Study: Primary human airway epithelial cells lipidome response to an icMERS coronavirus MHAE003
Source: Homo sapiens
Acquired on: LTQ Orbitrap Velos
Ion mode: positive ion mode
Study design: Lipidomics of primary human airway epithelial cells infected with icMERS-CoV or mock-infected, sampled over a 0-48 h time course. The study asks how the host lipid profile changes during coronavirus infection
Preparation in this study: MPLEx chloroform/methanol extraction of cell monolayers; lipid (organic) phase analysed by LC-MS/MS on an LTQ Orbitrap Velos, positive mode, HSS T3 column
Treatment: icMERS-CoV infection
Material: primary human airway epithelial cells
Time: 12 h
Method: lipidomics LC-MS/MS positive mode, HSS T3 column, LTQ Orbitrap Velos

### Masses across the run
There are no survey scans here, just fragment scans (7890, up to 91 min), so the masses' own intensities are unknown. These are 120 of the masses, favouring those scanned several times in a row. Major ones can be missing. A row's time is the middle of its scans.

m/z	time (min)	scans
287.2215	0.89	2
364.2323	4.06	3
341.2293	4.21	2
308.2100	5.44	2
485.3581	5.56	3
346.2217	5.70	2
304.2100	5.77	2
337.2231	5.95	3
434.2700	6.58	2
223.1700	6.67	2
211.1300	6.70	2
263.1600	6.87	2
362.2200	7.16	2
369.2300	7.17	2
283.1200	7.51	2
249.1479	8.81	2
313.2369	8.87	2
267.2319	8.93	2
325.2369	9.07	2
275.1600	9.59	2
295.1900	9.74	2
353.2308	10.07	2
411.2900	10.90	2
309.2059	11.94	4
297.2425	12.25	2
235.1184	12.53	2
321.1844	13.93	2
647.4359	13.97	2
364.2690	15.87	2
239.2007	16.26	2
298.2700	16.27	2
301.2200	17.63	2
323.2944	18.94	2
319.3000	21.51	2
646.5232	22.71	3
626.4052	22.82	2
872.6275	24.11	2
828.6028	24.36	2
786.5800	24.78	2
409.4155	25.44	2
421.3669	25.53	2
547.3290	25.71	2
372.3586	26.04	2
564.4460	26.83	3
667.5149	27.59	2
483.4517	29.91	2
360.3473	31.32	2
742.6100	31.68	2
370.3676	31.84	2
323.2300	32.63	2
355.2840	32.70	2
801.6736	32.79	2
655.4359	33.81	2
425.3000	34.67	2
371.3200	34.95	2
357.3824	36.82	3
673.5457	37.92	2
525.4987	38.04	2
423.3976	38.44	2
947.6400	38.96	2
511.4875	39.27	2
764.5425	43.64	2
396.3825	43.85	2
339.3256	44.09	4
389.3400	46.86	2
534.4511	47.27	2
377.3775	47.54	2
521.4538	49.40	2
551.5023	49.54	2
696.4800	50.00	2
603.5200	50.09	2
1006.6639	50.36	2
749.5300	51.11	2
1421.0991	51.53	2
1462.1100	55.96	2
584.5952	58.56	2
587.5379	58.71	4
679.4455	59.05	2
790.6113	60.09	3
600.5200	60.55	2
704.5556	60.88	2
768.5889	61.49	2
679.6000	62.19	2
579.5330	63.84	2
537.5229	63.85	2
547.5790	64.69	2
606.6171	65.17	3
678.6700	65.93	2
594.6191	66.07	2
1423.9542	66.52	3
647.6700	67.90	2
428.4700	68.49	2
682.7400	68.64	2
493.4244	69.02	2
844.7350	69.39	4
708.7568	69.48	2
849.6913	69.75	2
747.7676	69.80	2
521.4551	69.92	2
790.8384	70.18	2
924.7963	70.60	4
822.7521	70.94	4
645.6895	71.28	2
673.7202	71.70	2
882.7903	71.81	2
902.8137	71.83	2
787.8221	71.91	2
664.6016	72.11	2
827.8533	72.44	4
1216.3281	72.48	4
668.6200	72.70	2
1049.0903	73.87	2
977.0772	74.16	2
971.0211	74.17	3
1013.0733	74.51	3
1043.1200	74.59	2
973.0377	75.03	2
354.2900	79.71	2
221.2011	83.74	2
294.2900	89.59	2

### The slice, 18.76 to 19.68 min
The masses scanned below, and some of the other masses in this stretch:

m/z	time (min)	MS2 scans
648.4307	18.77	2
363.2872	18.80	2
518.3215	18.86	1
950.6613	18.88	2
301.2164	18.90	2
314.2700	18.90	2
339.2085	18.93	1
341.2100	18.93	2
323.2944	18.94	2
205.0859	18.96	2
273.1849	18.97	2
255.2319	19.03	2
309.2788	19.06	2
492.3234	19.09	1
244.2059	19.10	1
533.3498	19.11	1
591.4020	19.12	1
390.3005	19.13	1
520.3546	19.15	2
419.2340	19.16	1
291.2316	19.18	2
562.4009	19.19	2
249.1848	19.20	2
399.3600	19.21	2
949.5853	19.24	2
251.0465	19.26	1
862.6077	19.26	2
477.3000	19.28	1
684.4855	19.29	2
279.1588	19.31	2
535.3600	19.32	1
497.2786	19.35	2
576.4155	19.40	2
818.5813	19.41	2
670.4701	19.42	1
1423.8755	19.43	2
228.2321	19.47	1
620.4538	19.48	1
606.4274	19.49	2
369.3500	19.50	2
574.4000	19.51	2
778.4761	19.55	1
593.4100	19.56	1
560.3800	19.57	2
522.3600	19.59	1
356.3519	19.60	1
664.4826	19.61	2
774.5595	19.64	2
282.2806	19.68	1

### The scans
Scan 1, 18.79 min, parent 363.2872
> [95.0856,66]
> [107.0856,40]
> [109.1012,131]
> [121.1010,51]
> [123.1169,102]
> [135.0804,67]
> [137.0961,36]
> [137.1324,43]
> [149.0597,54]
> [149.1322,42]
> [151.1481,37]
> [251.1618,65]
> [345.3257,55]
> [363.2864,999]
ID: Ranked ion formulas (unconfirmed): C23H39O3+, score 0.80. If C23H39O3+: peaks explained: 151.1481 C11H19+, 149.1322 C11H17+, 149.0597 C9H9O2+, 137.1324 C10H17+, 137.0961 C9H13O+, 135.0804 C9H11O+, 123.1169 C9H15+, 121.1010 C9H13+, 109.1012 C8H13+, 107.0856 C8H11+, 95.0856 C7H11+. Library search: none. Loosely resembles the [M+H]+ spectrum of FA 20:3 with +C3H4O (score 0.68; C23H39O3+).

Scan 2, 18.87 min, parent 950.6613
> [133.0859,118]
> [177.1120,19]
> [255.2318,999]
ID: [M+NH4]+ of C46H92O18; a weak lead is CCCCCCCCCCCCCC(=O)OCCOCCOCCOCCOCCOCCOCCOCCOCCOCCOCCOCCOCCOCCOCCOCCO or something close to it. This scan alone may not settle the call.
Assigned peaks:
  133.0859 C6H13O3+
  255.2318 C16H31O2+

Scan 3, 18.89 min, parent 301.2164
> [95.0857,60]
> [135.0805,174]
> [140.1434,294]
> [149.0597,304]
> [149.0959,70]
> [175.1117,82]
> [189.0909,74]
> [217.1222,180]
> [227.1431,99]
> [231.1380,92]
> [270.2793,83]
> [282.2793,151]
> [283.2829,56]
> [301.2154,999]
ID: Ion C20H29O2+, likely [M+H]+ of C20H28O2; structure open.
Assigned peaks:
  95.0857 C7H11+
  135.0805 C9H11O+
  149.0597 C9H9O2+
  149.0959 C10H13O+
  175.1117 C12H15O+
  189.0909 C12H13O2+
  217.1222 C14H17O2+
  227.1431 C16H19O+
  231.1380 C15H19O2+
  301.2154 C20H29O2+ precursor

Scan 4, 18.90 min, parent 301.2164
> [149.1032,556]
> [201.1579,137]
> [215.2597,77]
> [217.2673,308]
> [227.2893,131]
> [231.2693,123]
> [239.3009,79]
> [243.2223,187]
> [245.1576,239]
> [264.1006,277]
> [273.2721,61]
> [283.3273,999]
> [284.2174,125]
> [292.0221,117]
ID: Ion formula C20H29O2+; adduct and structure open. This scan alone may not settle the call. Much of the strong signal is not assigned to this ion.

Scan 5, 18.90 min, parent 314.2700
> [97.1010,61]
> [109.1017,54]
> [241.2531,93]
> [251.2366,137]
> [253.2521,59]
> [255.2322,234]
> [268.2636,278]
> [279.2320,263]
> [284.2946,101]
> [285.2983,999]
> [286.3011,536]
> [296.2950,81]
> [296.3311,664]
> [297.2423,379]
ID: Tentative composition C18H36NO3+.

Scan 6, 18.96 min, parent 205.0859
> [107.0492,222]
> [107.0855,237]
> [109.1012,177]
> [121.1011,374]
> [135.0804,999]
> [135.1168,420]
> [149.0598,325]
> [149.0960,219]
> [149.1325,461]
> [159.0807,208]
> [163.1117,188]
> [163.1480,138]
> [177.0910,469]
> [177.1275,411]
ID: Ion formula C12H13O3+; adduct and structure open.
Assigned peaks:
  107.0492 C7H7O+
  107.0855 C8H11+
  121.1011 C9H13+
  135.0804 C9H11O+
  149.0598 C9H9O2+
  149.0960 C10H13O+
  159.0807 C11H11O+
  177.0910 C11H13O2+

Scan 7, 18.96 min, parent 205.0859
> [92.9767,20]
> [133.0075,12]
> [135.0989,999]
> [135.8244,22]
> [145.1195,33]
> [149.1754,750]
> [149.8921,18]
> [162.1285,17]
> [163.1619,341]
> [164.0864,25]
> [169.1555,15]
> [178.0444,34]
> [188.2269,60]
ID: Ion formula C12H13O3+; adduct and structure open. This scan alone may not settle the call. Much of the strong signal is not assigned to this ion.

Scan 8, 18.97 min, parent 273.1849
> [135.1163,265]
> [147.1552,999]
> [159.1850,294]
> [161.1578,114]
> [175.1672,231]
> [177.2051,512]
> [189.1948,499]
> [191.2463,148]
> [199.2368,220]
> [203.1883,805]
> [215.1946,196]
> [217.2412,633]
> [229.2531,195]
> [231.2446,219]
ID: Ion formula C18H25O2+; adduct and structure open. This scan alone may not settle the call. Much of the strong signal is not assigned to this ion.

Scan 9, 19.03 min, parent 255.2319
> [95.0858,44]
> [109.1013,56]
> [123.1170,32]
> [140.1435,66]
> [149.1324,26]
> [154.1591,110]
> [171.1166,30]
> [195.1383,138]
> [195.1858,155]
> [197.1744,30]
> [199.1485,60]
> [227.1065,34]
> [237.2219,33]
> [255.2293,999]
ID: Losses from the precursor: H2O to 237.2219. By mass alone: 123.1170 C9H15+, 109.1013 C8H13+, 95.0858 C7H11+. No formula scored well. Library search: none.

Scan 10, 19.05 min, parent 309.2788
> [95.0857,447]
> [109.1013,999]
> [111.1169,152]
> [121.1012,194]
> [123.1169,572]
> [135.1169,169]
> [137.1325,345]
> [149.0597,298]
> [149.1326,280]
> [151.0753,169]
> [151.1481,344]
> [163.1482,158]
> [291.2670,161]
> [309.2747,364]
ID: Ion formula C20H37O2+; adduct and structure open.
Assigned peaks:
  95.0857 C7H11+
  109.1013 C8H13+
  111.1169 C8H15+
  121.1012 C9H13+
  123.1169 C9H15+
  135.1169 C10H15+
  137.1325 C10H17+
  149.1326 C11H17+
  151.1481 C11H19+
  163.1482 C12H19+
  291.2670 C20H35O+

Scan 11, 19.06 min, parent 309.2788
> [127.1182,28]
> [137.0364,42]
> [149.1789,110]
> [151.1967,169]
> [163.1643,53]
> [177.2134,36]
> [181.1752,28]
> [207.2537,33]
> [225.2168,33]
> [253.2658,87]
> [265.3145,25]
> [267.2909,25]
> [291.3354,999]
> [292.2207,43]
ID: Ion formula C20H37O2+; adduct and structure open. This scan alone may not settle the call. Much of the strong signal is not assigned to this ion.

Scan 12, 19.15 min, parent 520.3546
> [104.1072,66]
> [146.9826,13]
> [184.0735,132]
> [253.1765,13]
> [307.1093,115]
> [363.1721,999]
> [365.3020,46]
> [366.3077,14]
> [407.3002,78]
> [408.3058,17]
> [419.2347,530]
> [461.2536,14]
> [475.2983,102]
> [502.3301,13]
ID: Tentatively bis(2,4-ditert-butylphenyl) ethyl phosphate, CCOP(=O)(Oc1ccc(C(C)(C)C)cc1C(C)(C)C)Oc1ccc(C(C)(C)C)cc1C(C)(C)C (C30H47O4P, [M+NH4]+).
Assigned peaks:
  184.0735 C5H15NO4P+
  307.1093 C16H20O4P+
  363.1721 C20H28O4P+
  419.2347 C24H36O4P+
  475.2983 C28H44O4P+
Ranked candidates for C30H47O4P [M+NH4]+:
  bis(2,4-ditert-butylphenyl) ethyl phosphate, CCOP(=O)(Oc1ccc(C(C)(C)C)cc1C(C)(C)C)Oc1ccc(C(C)(C)C)cc1C(C)(C)C 0.63
  none of these 0.37

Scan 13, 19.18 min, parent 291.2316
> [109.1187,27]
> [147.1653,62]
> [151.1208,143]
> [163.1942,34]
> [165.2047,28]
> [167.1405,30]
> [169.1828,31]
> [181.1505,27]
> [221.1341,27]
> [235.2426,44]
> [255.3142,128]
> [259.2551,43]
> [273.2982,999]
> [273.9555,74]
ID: Ion formula C19H31O2+; adduct and structure open. This scan alone may not settle the call. Much of the strong signal is not assigned to this ion.

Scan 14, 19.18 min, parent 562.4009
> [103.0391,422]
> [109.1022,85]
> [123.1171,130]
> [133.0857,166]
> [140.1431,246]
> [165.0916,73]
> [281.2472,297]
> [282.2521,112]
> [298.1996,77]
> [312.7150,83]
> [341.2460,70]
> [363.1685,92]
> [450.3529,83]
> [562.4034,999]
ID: By mass alone: 165.0916 C10H13O2+, 140.1431 C9H18N+, 123.1171 C9H15+, 103.0391 C4H7O3+. No formula scored well. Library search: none.

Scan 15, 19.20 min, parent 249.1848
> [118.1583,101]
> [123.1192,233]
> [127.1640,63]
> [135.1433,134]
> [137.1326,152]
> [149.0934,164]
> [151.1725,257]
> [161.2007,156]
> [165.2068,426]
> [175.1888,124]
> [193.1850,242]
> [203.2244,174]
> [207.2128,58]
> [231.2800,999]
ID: Ion formula C16H25O2+; adduct and structure open. This scan alone may not settle the call. Much of the strong signal is not assigned to this ion.

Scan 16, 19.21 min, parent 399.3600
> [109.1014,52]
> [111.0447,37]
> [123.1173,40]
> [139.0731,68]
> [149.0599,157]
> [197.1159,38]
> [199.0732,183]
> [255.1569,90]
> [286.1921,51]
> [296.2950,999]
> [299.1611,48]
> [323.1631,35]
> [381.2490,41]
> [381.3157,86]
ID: [M+H]+ of C23H46N2O3; probably pendecamaine, CCCCCCCCCCCCCCCC(=O)NCCC[N+](C)(C)CC(=O)[O-] or a near isomer.
Assigned peaks:
  109.1014 C8H13+
  123.1173 C9H15+
  149.0599 C9H9O2+
  296.2950 C19H38NO+

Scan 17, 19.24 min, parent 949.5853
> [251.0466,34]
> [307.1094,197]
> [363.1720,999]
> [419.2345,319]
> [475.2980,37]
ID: Tentative composition C56H87O8P2+.
Assigned peaks:
  307.1094 C16H20O4P+
  363.1720 C20H28O4P+

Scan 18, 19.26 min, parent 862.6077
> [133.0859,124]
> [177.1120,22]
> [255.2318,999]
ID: [M+NH4]+ of C42H84O16; probably CCCCCCCCCCCCCC(=O)OCCOCCOCCOCCOCCOCCOCCOCCOCCOCCOCCOCCOCCOCCO or a near isomer.
Assigned peaks:
  133.0859 C6H13O3+
  255.2318 C16H31O2+

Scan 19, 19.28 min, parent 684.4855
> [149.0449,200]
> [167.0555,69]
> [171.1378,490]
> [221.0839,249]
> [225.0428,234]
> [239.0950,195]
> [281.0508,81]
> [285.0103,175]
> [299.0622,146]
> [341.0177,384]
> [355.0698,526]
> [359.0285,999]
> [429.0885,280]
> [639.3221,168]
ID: Reads as siloxane background ion.

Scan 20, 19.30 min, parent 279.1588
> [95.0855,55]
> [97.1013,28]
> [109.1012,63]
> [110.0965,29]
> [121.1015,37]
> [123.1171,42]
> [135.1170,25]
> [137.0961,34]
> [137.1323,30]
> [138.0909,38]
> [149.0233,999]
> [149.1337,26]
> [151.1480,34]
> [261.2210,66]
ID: Ion C16H23O4+, likely [M+H]+ of C16H22O4; structure open.
Assigned peaks:
  95.0855 C7H11+
  109.1012 C8H13+
  123.1171 C9H15+
  149.0233 C8H5O3+
Ranked candidates for C16H22O4 [M+H]+:
  Dibutyl phthalate, CCCCOC(=O)c1ccccc1C(=O)OCCCC 0.20
  Diisobutyl phthalate, CC(C)COC(=O)c1ccccc1C(=O)OCC(C)C 0.11
  MEHP, CCCCC(CC)COC(=O)c1ccccc1C(=O)O 0.06
  Octyl hydrogen phthalate, CCCCCCCCOC(=O)c1ccccc1C(=O)O 0.04
  none of these 0.59

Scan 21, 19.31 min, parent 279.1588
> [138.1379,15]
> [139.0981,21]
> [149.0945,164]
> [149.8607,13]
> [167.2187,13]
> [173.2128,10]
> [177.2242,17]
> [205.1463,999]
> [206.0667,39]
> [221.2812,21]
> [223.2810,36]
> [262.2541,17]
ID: Tentative composition C16H23O4+. This scan alone may not settle the call. Much of the strong signal is not assigned to this ion.

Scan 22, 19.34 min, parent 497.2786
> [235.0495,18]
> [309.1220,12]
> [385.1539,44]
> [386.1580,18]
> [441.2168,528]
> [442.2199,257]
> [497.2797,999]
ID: Ion C28H43NaO4P+, likely [M+Na]+ of C28H43O4P; structure open. Another ion of the same compound would help confirm this.
Assigned peaks:
  385.1539 C20H27NaO4P+
  441.2168 C24H35NaO4P+
  497.2797 C28H43NaO4P+ precursor

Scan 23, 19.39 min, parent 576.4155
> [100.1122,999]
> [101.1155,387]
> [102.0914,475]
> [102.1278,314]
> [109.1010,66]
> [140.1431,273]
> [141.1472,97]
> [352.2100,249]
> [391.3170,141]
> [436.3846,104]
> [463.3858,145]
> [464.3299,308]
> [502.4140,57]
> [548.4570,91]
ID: By mass alone: 140.1431 C9H18N+, 109.1010 C8H13+, 102.1278 C6H16N+, 102.0914 C5H12NO+, 100.1122 C6H14N+. No formula scored well. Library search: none.

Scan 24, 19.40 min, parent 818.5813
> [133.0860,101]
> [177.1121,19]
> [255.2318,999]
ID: [M+NH4]+ of C40H80O15; probably CCCCCCCCCCCCCC(=O)OCCOCCOCCOCCOCCOCCOCCOCCOCCOCCOCCOCCOCCO or a near isomer. Likely class: Fatty Acyls.
Assigned peaks:
  133.0860 C6H13O3+
  255.2318 C16H31O2+

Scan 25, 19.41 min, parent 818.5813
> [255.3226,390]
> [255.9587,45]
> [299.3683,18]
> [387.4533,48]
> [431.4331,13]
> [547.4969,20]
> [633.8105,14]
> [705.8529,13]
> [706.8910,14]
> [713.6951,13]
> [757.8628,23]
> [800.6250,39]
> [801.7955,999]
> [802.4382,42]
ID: Ion formula C40H84NO15+; adduct and structure open. This scan alone may not settle the call. Much of the strong signal is not assigned to this ion.

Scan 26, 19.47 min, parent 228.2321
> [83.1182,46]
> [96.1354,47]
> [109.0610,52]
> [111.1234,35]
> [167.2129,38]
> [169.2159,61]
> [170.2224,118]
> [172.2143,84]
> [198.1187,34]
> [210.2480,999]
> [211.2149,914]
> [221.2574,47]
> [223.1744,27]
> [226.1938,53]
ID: Tentative composition C14H30NO+. This scan alone may not settle the call. Much of the strong signal is not assigned to this ion.

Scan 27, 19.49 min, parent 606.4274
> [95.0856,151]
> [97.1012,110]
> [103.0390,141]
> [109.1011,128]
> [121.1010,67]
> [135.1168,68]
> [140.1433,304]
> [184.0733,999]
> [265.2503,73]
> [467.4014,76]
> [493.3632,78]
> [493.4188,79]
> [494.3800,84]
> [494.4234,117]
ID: By mass alone: 140.1433 C9H18N+, 135.1168 C10H15+, 121.1010 C9H13+, 109.1011 C8H13+, 103.0390 C4H7O3+, 97.1012 C7H13+, 95.0856 C7H11+. No formula scored well. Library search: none.

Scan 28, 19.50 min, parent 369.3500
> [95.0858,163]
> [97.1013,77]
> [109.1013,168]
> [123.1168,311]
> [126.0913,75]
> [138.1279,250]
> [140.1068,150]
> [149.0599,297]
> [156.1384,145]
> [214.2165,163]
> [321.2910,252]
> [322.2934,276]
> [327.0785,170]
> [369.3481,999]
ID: By mass alone: 156.1384 C9H18NO+, 138.1279 C9H16N+, 126.0913 C7H12NO+, 123.1168 C9H15+, 109.1013 C8H13+, 97.1013 C7H13+, 95.0858 C7H11+. No formula scored well. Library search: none.

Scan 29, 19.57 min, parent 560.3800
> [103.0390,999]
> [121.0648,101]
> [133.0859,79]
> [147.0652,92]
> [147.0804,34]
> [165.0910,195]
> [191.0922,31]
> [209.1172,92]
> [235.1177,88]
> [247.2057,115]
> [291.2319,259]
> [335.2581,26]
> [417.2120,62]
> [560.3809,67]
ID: [M+NH4]+ of C29H50O9; a weak lead is CCCCCCCCCc1ccc(OCCOCCOCCOCCOCCOCCOCC(=O)O)cc1 or something close to it.
Assigned peaks:
  103.0390 C4H7O3+
  121.0648 C8H9O+
  133.0859 C6H13O3+
  147.0652 C6H11O4+
  165.0910 C10H13O2+
  209.1172 C12H17O3+
  235.1177 C10H19O6+
  247.2057 C17H27O+
  291.2319 C19H31O2+
  417.2120 C20H33O9+
  560.3809 C29H54NO9+ precursor
Ranked candidates for C29H50O9 [M+NH4]+:
  CCCCCCCCCc1ccc(OCCOCCOCCOCCOCCOCCOCC(=O)O)cc1 0.20
  CCC(C)CCC(CC)c1ccc(OCCOCCOCCOCCOCCOCCOCC(=O)O)cc1 0.06
  none of these 0.74

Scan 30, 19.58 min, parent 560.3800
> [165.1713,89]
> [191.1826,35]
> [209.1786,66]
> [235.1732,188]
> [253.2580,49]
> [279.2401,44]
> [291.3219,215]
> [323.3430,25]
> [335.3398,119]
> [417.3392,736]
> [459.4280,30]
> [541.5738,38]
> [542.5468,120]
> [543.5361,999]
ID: Tentative composition C29H54NO9+. This scan alone may not settle the call. Much of the strong signal is not assigned to this ion.

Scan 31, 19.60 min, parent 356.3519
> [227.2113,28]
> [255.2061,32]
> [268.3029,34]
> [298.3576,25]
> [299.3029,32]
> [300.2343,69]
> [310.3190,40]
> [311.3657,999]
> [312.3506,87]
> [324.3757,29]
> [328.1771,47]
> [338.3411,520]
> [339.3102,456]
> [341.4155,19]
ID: Ion formula C22H46NO2+; adduct and structure open.

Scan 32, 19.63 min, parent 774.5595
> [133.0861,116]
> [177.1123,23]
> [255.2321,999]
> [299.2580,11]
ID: [M+NH4]+ of C38H76O14; a weak lead is CCCCCCCCCCCCCC(=O)OCCOCCOCCOCCOCCOCCOCCOCCOCCOCCOCCOCCO or something close to it.
Assigned peaks:
  133.0861 C6H13O3+
  255.2321 C16H31O2+

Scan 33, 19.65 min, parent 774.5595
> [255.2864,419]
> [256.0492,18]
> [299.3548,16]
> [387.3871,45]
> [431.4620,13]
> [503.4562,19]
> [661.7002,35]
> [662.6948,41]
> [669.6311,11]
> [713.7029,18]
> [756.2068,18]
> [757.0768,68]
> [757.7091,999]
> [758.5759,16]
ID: Ion formula C38H80NO14+; adduct and structure open. This scan alone may not settle the call. Much of the strong signal is not assigned to this ion.

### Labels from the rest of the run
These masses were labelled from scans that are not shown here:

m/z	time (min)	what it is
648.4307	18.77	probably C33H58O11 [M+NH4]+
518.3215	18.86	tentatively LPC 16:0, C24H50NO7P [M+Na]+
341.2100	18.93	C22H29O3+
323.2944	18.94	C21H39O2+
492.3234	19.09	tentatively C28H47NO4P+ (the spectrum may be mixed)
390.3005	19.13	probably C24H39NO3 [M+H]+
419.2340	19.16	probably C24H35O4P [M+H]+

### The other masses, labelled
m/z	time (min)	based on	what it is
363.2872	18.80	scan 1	unknown
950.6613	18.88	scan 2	tentatively CCCCCCCCCCCCCC(=O)OCCOCCOCCOCCOCCOCCOCCOCCOCCOCCOCCOCCOCCOCCOCCOCCO or an isomer, C46H92O18 [M+NH4]+, usually a lab contaminant
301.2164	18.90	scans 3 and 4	probably C20H28O2 [M+H]+
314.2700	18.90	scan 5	tentatively C18H36NO3+
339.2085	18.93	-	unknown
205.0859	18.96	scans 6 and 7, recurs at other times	C12H13O3+ (perhaps background, or a peak's tail)
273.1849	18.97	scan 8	probably C18H25O2+ (the spectrum may be mixed)
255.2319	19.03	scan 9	unknown
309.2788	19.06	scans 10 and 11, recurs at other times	C20H37O2+ (perhaps background, or a peak's tail)
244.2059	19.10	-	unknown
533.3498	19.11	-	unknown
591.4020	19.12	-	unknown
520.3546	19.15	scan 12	tentatively bis(2,4-ditert-butylphenyl) ethyl phosphate, C30H47O4P [M+NH4]+, usually a lab contaminant
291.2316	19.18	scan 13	probably C19H31O2+ (the spectrum may be mixed)
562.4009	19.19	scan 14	unknown
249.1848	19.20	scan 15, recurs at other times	probably C16H25O2+ (the spectrum may be mixed) (perhaps background, or a peak's tail)
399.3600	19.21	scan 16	likely pendecamaine or an isomer, C23H46N2O3 [M+H]+, usually a lab contaminant
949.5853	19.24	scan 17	tentatively C56H87O8P2+
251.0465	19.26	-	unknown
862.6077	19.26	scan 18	likely CCCCCCCCCCCCCC(=O)OCCOCCOCCOCCOCCOCCOCCOCCOCCOCCOCCOCCOCCOCCO or an isomer, C42H84O16 [M+NH4]+, usually a lab contaminant
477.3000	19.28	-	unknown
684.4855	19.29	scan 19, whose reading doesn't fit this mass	unknown
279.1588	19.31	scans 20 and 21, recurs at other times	probably C16H22O4 [M+H]+ (perhaps background, or a peak's tail)
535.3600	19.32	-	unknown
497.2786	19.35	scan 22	probably C28H43O4P [M+Na]+
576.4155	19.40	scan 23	unknown
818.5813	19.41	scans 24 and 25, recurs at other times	likely CCCCCCCCCCCCCC(=O)OCCOCCOCCOCCOCCOCCOCCOCCOCCOCCOCCOCCOCCO or an isomer, C40H80O15 [M+NH4]+, usually a lab contaminant (perhaps background, or a peak's tail)
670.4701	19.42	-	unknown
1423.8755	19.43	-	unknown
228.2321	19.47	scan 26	tentatively C14H30NO+ (the spectrum may be mixed)
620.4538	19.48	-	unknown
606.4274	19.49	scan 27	unknown
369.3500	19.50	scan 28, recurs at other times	unknown (perhaps background, or a peak's tail)
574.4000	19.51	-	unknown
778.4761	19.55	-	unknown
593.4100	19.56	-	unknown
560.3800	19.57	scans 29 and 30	tentatively CCCCCCCCCc1ccc(OCCOCCOCCOCCOCCOCCOCC(=O)O)cc1 or an isomer, C29H50O9 [M+NH4]+, usually a lab contaminant
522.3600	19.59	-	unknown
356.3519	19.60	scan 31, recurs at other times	probably C22H46NO2+ (perhaps background, or a peak's tail)
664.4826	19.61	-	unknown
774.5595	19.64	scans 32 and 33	tentatively CCCCCCCCCCCCCC(=O)OCCOCCOCCOCCOCCOCCOCCOCCOCCOCCOCCOCCO or an isomer, C38H76O14 [M+NH4]+, usually a lab contaminant
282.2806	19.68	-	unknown